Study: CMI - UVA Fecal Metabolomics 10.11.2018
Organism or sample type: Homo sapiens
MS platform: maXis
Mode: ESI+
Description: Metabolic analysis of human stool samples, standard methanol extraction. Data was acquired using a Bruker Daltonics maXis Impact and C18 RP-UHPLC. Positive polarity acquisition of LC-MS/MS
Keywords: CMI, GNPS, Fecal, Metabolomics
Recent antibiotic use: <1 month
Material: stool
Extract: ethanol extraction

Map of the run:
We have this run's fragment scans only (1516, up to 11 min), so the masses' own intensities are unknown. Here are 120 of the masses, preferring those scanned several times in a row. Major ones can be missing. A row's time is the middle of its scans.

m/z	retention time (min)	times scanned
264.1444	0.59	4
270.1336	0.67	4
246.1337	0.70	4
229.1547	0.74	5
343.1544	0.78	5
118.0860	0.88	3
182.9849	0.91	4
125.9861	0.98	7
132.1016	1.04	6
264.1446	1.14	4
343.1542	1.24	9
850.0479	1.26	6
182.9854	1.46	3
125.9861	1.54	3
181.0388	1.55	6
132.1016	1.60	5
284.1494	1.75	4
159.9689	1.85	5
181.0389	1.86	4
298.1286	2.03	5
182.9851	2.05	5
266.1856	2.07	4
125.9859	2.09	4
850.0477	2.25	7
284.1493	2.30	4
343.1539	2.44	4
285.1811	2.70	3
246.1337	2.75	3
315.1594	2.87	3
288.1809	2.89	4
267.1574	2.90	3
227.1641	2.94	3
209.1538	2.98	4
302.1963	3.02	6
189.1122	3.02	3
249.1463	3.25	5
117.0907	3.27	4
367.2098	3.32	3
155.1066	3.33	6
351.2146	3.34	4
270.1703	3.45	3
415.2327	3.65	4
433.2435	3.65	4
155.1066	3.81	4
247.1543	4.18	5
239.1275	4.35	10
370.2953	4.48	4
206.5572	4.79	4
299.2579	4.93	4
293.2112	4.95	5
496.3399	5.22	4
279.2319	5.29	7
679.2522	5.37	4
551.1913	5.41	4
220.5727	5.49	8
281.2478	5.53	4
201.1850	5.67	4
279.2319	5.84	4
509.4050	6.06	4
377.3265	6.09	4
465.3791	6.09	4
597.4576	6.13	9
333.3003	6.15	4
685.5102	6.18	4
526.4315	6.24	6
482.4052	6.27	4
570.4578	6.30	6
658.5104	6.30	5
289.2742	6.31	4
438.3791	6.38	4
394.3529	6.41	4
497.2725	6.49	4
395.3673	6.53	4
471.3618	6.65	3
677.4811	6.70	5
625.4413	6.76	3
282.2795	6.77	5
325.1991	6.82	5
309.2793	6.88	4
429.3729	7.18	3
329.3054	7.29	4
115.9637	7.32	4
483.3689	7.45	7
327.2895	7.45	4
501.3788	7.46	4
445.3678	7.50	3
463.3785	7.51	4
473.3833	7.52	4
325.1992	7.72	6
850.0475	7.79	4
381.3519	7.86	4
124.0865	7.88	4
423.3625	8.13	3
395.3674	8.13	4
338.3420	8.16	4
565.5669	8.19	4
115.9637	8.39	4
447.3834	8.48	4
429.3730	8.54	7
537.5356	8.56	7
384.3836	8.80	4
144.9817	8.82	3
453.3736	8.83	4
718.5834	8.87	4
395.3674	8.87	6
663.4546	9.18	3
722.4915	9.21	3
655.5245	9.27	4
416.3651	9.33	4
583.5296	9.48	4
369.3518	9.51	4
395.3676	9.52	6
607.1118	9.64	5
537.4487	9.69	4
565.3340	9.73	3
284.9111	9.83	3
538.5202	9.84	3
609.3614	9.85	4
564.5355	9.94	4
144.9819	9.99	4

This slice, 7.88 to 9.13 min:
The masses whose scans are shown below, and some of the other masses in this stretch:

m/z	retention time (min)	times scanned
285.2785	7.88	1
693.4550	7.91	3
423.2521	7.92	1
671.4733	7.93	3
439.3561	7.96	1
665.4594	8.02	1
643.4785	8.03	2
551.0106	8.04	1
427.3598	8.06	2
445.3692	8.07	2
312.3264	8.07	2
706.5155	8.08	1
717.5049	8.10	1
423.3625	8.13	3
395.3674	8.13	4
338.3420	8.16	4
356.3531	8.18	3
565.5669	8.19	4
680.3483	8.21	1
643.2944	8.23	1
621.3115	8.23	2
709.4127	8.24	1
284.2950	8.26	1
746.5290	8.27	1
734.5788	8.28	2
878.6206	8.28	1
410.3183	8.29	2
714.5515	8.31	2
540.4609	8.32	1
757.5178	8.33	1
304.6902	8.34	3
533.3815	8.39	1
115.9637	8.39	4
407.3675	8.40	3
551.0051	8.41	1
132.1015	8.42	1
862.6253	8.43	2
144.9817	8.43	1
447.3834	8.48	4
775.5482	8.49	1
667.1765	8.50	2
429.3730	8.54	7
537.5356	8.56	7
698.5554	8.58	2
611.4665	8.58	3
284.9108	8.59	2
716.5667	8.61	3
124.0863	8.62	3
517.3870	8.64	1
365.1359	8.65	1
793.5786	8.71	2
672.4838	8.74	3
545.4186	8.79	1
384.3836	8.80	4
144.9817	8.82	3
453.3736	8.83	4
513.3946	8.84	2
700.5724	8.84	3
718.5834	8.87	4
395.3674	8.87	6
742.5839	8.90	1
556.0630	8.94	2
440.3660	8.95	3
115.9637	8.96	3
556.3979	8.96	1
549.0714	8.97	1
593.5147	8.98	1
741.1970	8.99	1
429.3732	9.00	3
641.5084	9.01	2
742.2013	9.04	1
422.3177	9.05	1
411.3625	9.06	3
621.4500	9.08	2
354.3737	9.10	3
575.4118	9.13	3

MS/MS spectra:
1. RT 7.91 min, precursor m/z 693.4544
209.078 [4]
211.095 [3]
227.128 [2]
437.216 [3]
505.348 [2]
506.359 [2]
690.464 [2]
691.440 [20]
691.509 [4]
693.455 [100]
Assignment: Composition C37H66NaO10+; not identified further. This scan alone may not settle the call.

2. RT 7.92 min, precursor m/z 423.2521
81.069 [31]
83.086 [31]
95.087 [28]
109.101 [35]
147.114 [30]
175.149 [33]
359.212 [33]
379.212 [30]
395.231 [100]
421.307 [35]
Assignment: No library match. Formula: undetermined. By mass alone: 109.101 C8H13+, 83.086 C6H11+, 81.069 C6H9+.

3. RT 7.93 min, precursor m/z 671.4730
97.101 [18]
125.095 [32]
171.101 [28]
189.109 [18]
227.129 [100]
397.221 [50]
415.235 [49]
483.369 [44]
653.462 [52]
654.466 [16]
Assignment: Composition C37H67O10+; not identified further. This scan alone may not settle the call.

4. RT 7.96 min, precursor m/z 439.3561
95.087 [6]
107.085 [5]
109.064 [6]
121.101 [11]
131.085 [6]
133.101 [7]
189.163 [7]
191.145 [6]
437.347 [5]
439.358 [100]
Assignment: Composition C30H47O2+; not identified further.

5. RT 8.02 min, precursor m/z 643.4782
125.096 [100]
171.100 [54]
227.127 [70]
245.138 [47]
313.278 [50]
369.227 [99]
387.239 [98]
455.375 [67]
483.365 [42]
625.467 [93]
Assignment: Tentative composition C36H67O9+.

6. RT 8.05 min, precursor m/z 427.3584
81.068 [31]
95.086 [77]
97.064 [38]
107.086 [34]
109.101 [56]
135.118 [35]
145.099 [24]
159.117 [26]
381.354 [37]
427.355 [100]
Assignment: Tentative composition C29H47O2+.

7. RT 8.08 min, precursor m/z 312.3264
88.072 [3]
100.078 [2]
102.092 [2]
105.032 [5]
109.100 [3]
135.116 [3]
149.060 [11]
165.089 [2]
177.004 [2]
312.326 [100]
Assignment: Tentative composition C20H42NO+. This scan alone may not settle the call.

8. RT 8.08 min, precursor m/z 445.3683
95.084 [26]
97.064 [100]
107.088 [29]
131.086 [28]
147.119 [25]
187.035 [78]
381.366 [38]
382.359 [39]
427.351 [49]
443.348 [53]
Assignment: Tentative composition C29H49O3+. Much of the strong signal is not assigned to this ion.

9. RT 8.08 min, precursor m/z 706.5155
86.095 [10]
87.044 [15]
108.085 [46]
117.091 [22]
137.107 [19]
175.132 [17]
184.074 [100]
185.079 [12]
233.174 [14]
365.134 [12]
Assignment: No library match. Formula: undetermined. By mass alone: 137.107 C8H13N2+, 117.091 C6H13O2+, 87.044 C4H7O2+.

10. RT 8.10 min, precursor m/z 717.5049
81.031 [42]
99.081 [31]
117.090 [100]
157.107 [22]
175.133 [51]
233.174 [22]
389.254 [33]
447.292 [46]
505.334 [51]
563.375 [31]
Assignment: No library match. Formula: undetermined. By mass alone: 99.081 C6H11O+.

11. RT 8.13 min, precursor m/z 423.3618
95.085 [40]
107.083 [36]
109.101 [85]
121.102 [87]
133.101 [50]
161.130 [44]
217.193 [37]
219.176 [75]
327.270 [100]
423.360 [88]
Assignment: Likely formula C30H46O ([M+H]+, ion C30H47O+).

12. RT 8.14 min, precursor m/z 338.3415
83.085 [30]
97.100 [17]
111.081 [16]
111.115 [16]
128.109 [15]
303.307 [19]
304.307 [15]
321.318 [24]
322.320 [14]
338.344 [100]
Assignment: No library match. Formula: undetermined. By mass alone: 111.081 C7H11O+, 97.100 C7H13+, 83.085 C6H11+.

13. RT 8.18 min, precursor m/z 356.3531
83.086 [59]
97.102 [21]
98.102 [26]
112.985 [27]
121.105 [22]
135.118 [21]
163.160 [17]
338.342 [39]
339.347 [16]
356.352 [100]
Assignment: Tentative composition C22H46NO2+.

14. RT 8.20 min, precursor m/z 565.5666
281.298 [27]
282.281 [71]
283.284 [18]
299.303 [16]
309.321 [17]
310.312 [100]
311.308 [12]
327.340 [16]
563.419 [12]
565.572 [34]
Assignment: Likely formula C36H72N2O2 ([M+H]+, ion C36H73N2O2+).

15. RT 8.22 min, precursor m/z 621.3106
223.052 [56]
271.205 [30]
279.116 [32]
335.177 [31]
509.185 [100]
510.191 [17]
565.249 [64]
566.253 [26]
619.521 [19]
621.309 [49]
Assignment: Likely formula C33H50O7P2 ([M+H]+, ion C33H51O7P2+). This scan alone may not settle the call. Confidence 0.85.
Peak formulas, by exact mass: 621.309 = precursor; 565.249 = C29H43O7P2+ (loss of C4H8); 509.185 = C25H35O7P2+; 335.177 = C19H28O3P+; 279.116 = C22H15+; 271.205 = C19H27O+; 223.052 = C11H12O3P+

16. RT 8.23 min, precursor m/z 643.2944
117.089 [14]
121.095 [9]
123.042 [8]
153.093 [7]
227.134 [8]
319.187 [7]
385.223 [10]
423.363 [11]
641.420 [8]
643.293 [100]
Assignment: Elutes with scan 15, and together they fit one molecule, C33H50O7P2, as [M+H]+ there and [M+Na]+ here. That would make the ion C33H50NaO7P2+.

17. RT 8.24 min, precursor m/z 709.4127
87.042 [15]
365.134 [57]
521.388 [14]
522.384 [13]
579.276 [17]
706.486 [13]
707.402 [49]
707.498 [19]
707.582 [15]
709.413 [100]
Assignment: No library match. Formula: undetermined.

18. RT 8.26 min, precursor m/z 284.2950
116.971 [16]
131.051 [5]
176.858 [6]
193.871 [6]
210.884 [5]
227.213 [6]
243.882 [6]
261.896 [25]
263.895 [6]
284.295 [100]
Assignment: Tentative composition C18H38NO+. Possibly formed in the source.

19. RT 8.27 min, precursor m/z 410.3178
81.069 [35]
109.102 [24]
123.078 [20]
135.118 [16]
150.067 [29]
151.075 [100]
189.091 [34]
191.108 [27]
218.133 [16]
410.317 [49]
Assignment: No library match. Formula: undetermined. By mass alone: 151.075 C9H11O2+.

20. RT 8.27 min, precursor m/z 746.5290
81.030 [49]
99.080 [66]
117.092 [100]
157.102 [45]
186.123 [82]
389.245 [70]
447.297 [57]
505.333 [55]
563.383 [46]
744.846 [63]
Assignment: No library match. Formula: undetermined.

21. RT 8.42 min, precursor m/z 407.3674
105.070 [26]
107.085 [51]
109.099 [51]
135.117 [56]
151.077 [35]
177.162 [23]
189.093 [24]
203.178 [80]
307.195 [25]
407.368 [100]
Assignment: Tentative composition C30H47+. Much of the strong signal is not assigned to this ion.

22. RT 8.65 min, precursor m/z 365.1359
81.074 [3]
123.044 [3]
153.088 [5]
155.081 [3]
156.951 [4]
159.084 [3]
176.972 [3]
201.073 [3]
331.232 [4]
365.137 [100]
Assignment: Tentative composition C20H22NaO5+.

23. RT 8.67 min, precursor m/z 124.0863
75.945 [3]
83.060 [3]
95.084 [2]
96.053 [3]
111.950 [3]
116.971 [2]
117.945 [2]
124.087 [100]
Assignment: Composition C6H10N3+; not identified further. This scan alone may not settle the call.

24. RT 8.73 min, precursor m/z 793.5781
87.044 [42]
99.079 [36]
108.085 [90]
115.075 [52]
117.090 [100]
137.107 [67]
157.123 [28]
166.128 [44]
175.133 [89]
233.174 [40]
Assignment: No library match. Formula: undetermined. By mass alone: 157.123 C9H17O2+, 137.107 C8H13N2+, 87.044 C4H7O2+.

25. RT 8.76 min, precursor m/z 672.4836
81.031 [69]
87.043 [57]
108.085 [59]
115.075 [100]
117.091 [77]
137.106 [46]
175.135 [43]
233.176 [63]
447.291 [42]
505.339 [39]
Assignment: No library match. Formula: undetermined. By mass alone: 117.091 C6H13O2+, 87.043 C4H7O2+.

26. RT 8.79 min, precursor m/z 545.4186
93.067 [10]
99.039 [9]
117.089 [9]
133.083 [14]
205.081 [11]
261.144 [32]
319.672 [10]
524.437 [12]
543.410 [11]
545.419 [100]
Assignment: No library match. Formula: undetermined.

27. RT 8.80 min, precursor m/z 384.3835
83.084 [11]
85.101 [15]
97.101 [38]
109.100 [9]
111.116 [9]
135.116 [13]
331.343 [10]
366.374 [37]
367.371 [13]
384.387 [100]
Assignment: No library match. Formula: undetermined. By mass alone: 111.116 C8H15+, 109.100 C8H13+, 97.101 C7H13+, 85.101 C6H13+.

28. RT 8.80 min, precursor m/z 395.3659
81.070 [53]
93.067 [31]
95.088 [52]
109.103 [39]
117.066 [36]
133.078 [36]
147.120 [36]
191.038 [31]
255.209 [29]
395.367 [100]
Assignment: Tentative composition C29H47+. This scan alone may not settle the call. Much of the strong signal is not assigned to this ion.

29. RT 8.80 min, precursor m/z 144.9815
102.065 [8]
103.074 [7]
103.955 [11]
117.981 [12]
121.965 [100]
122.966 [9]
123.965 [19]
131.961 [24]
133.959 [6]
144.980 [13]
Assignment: Likely inorganic or metal-containing ion. Confidence 0.80.

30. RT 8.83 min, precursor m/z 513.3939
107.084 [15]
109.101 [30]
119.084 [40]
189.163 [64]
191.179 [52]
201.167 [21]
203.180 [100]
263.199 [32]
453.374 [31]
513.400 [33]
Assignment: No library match. Formula: undetermined. By mass alone: 109.101 C8H13+.

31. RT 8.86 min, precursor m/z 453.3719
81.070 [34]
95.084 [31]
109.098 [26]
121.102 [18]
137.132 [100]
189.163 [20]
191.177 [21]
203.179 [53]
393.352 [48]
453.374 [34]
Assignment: Composition C31H49O2+; not identified further. Confidence 1.00.
Peak formulas, by exact mass: 453.374 = precursor; 393.352 = C29H45+ (loss of C2H4O2); 203.179 = C15H23+; 189.163 = C14H21+; 137.132 = C10H17+; 95.084 = C7H11+; 81.070 = C6H9+

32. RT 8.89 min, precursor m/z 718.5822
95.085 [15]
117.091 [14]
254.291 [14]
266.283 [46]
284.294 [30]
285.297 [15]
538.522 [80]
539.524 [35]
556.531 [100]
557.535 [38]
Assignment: A weak lead: HexCer 34:0;O3, C40H79NO9, [M+H]+. Confidence 0.54.
Peak formulas, by exact mass: 556.531 = C34H70NO4+; 284.294 = C18H38NO+; 266.283 = C18H36N+; 117.091 = C6H13O2+; 95.085 = C7H11+

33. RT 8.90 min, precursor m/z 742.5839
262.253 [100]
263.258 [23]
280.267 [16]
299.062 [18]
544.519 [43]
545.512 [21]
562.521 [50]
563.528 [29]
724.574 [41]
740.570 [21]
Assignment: Likely formula C42H79NO9 ([M+H]+, ion C42H80NO9+). Confidence 0.90. Likely class: Sphingolipids.
Peak formulas, by exact mass: 724.574 = C42H78NO8+ (loss of H2O); 562.521 = C36H68NO3+; 545.512 = C33H69O5+; 544.519 = C37H68O2+•; 262.253 = C18H32N+

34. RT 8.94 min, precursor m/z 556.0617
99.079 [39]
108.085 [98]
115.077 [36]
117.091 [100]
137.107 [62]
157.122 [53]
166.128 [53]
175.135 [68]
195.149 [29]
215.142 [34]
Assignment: Tentative composition C22H18Cl2F6N3O3+. This scan alone may not settle the call. Confidence 0.72.
Structure candidates for C22H17Cl2F6N3O3 [M+H]+, most likely first: Fluralaner, Cc1cc(C2=NOC(c3cc(Cl)cc(Cl)c3)(C(F)(F)F)C2)ccc1C(=O)NCC(O)=NCC(F)(F)F, p=0.16; not listed, p=0.84
Peak formulas, by exact mass: 157.122 = C9H17O2+; 137.107 = C8H13N2+; 117.091 = C6H13O2+

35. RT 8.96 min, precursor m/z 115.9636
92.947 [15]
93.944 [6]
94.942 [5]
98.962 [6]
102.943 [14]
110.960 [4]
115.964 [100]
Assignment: Likely inorganic or metal-containing ion. Confidence 0.80.

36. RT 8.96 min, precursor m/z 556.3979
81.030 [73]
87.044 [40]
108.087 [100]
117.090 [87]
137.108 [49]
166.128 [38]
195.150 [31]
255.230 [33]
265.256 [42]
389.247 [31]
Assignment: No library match. Formula: undetermined. By mass alone: 87.044 C4H7O2+.

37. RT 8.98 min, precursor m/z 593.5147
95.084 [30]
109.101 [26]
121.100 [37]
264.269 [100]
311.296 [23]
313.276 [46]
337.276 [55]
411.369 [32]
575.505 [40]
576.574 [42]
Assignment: Tentative composition C37H69O5+.

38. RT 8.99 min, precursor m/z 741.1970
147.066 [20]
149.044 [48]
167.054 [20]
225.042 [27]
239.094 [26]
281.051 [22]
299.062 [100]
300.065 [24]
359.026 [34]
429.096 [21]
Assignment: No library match. Formula: undetermined. By mass alone: 147.066 C7H7N4+.

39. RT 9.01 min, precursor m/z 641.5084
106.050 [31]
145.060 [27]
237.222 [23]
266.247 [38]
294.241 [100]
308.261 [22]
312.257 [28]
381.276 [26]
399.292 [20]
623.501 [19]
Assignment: Likely formula C36H68N2O7 ([M+H]+, ion C36H69N2O7+). Confidence 0.97.
Structure candidates for C36H68N2O7 [M+H]+, most likely first: CC(C)CCCCCCCCCCCC(=O)OC(CCCCCCCCCCC(C)C)CC(=O)NCC(=O)NC(CO)C(=O)O, p=0.13; NAGlySer 15:0/16:0, CCCCCCCCCCCCCCC(=O)OC(CCCCCCCC)CCCCCCC(=O)NCC(=O)NC(CO)C(=O)O, p=0.11; Topostin D (D640), CCCCCCCCCCCCCC(CC(=O)NCC(=O)NC(CO)C(=O)O)OC(=O)CCCCCCCCCCCC(C)C, p=0.09; not listed, p=0.67
Peak formulas, by exact mass: 312.257 = C21H32N2+•; 294.241 = C18H32NO2+; 266.247 = C17H32NO+; 237.222 = C16H29O+; 145.060 = C5H9N2O3+; 106.050 = C3H8NO3+

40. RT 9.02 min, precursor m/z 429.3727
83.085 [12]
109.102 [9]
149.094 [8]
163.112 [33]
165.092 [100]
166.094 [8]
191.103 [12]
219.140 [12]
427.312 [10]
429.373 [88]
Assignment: Composition C29H49O2+; not identified further.

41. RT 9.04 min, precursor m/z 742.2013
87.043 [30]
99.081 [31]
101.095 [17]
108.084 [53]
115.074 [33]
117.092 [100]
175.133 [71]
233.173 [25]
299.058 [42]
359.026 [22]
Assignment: Likely siloxane background ion. This scan alone may not settle the call. Confidence 0.88.

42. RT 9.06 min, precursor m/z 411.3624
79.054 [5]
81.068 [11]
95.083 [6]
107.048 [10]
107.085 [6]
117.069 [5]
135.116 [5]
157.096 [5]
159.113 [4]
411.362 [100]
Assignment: Tentative composition C29H47O+.

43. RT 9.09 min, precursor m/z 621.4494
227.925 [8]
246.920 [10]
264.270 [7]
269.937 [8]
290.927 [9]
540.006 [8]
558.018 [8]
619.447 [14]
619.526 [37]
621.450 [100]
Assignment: Tentative composition C38H62NaO5+. Another ion of the same compound would help confirm this.

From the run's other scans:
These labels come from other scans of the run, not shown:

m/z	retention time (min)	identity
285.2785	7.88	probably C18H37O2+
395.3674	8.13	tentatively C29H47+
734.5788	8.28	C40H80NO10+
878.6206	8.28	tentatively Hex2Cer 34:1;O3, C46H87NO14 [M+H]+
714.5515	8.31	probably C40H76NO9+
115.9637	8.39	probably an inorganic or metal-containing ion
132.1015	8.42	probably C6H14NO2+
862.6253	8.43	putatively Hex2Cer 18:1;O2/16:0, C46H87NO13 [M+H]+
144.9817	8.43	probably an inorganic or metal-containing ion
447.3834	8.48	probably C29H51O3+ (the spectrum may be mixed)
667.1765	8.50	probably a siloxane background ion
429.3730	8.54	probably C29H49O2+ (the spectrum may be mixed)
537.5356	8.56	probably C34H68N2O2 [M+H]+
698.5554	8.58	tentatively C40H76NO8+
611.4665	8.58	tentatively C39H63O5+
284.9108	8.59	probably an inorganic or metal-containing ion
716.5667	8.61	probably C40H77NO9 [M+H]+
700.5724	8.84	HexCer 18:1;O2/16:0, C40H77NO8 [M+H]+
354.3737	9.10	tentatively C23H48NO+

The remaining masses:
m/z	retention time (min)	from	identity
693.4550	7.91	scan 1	probably C37H66NaO10+
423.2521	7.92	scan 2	unassigned
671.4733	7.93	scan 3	probably C37H67O10+
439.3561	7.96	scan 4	probably C30H47O2+
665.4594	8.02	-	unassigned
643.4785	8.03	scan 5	tentatively C36H67O9+
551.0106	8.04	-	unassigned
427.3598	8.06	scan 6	tentatively C29H47O2+
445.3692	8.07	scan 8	tentatively C29H49O3+ (the spectrum may be mixed)
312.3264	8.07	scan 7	tentatively C20H42NO+
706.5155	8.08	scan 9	unassigned
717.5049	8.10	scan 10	unassigned
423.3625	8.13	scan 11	probably C30H46O [M+H]+
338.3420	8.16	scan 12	unassigned
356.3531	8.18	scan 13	tentatively C22H46NO2+
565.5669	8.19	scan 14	probably C36H72N2O2 [M+H]+
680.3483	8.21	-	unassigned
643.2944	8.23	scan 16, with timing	probably [M+Na]+ of the molecule that gives 621.3115 (C33H50O7P2)
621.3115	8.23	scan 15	probably C33H50O7P2 [M+H]+
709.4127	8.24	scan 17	unassigned
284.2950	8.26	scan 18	tentatively C18H38NO+
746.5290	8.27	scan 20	unassigned
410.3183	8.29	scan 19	unassigned
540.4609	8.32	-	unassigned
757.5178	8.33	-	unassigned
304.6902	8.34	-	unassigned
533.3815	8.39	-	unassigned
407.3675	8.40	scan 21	tentatively C30H47+ (the spectrum may be mixed)
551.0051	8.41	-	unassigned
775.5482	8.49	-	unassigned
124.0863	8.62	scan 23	probably C6H10N3+
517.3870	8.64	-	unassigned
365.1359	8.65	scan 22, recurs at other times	tentatively C20H22NaO5+ (perhaps background, or a peak's tail)
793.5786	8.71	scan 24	unassigned
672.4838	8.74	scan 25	unassigned
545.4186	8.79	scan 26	unassigned
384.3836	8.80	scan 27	unassigned
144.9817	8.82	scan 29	probably an inorganic or metal-containing ion
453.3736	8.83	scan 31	C31H49O2+
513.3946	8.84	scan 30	unassigned
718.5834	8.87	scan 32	tentatively HexCer 34:0;O3, C40H79NO9 [M+H]+
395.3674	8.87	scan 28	tentatively C29H47+ (the spectrum may be mixed)
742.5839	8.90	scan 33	probably C42H79NO9 [M+H]+
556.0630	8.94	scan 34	tentatively C22H18Cl2F6N3O3+
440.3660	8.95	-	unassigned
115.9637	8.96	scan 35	probably an inorganic or metal-containing ion
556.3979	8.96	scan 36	unassigned
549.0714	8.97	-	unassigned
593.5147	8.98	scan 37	tentatively C37H69O5+
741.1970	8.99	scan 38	unassigned
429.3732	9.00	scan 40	probably C29H49O2+
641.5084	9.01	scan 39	probably C36H68N2O7 [M+H]+
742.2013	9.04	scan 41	probably a siloxane background ion
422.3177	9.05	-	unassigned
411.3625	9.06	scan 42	tentatively C29H47O+
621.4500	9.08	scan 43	tentatively C38H62NaO5+
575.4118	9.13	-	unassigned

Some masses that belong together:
- At 8.23 min, 2 masses probably come from one molecule, C33H50O7P2: 621.3115 [M+H]+ and 643.2944 [M+Na]+.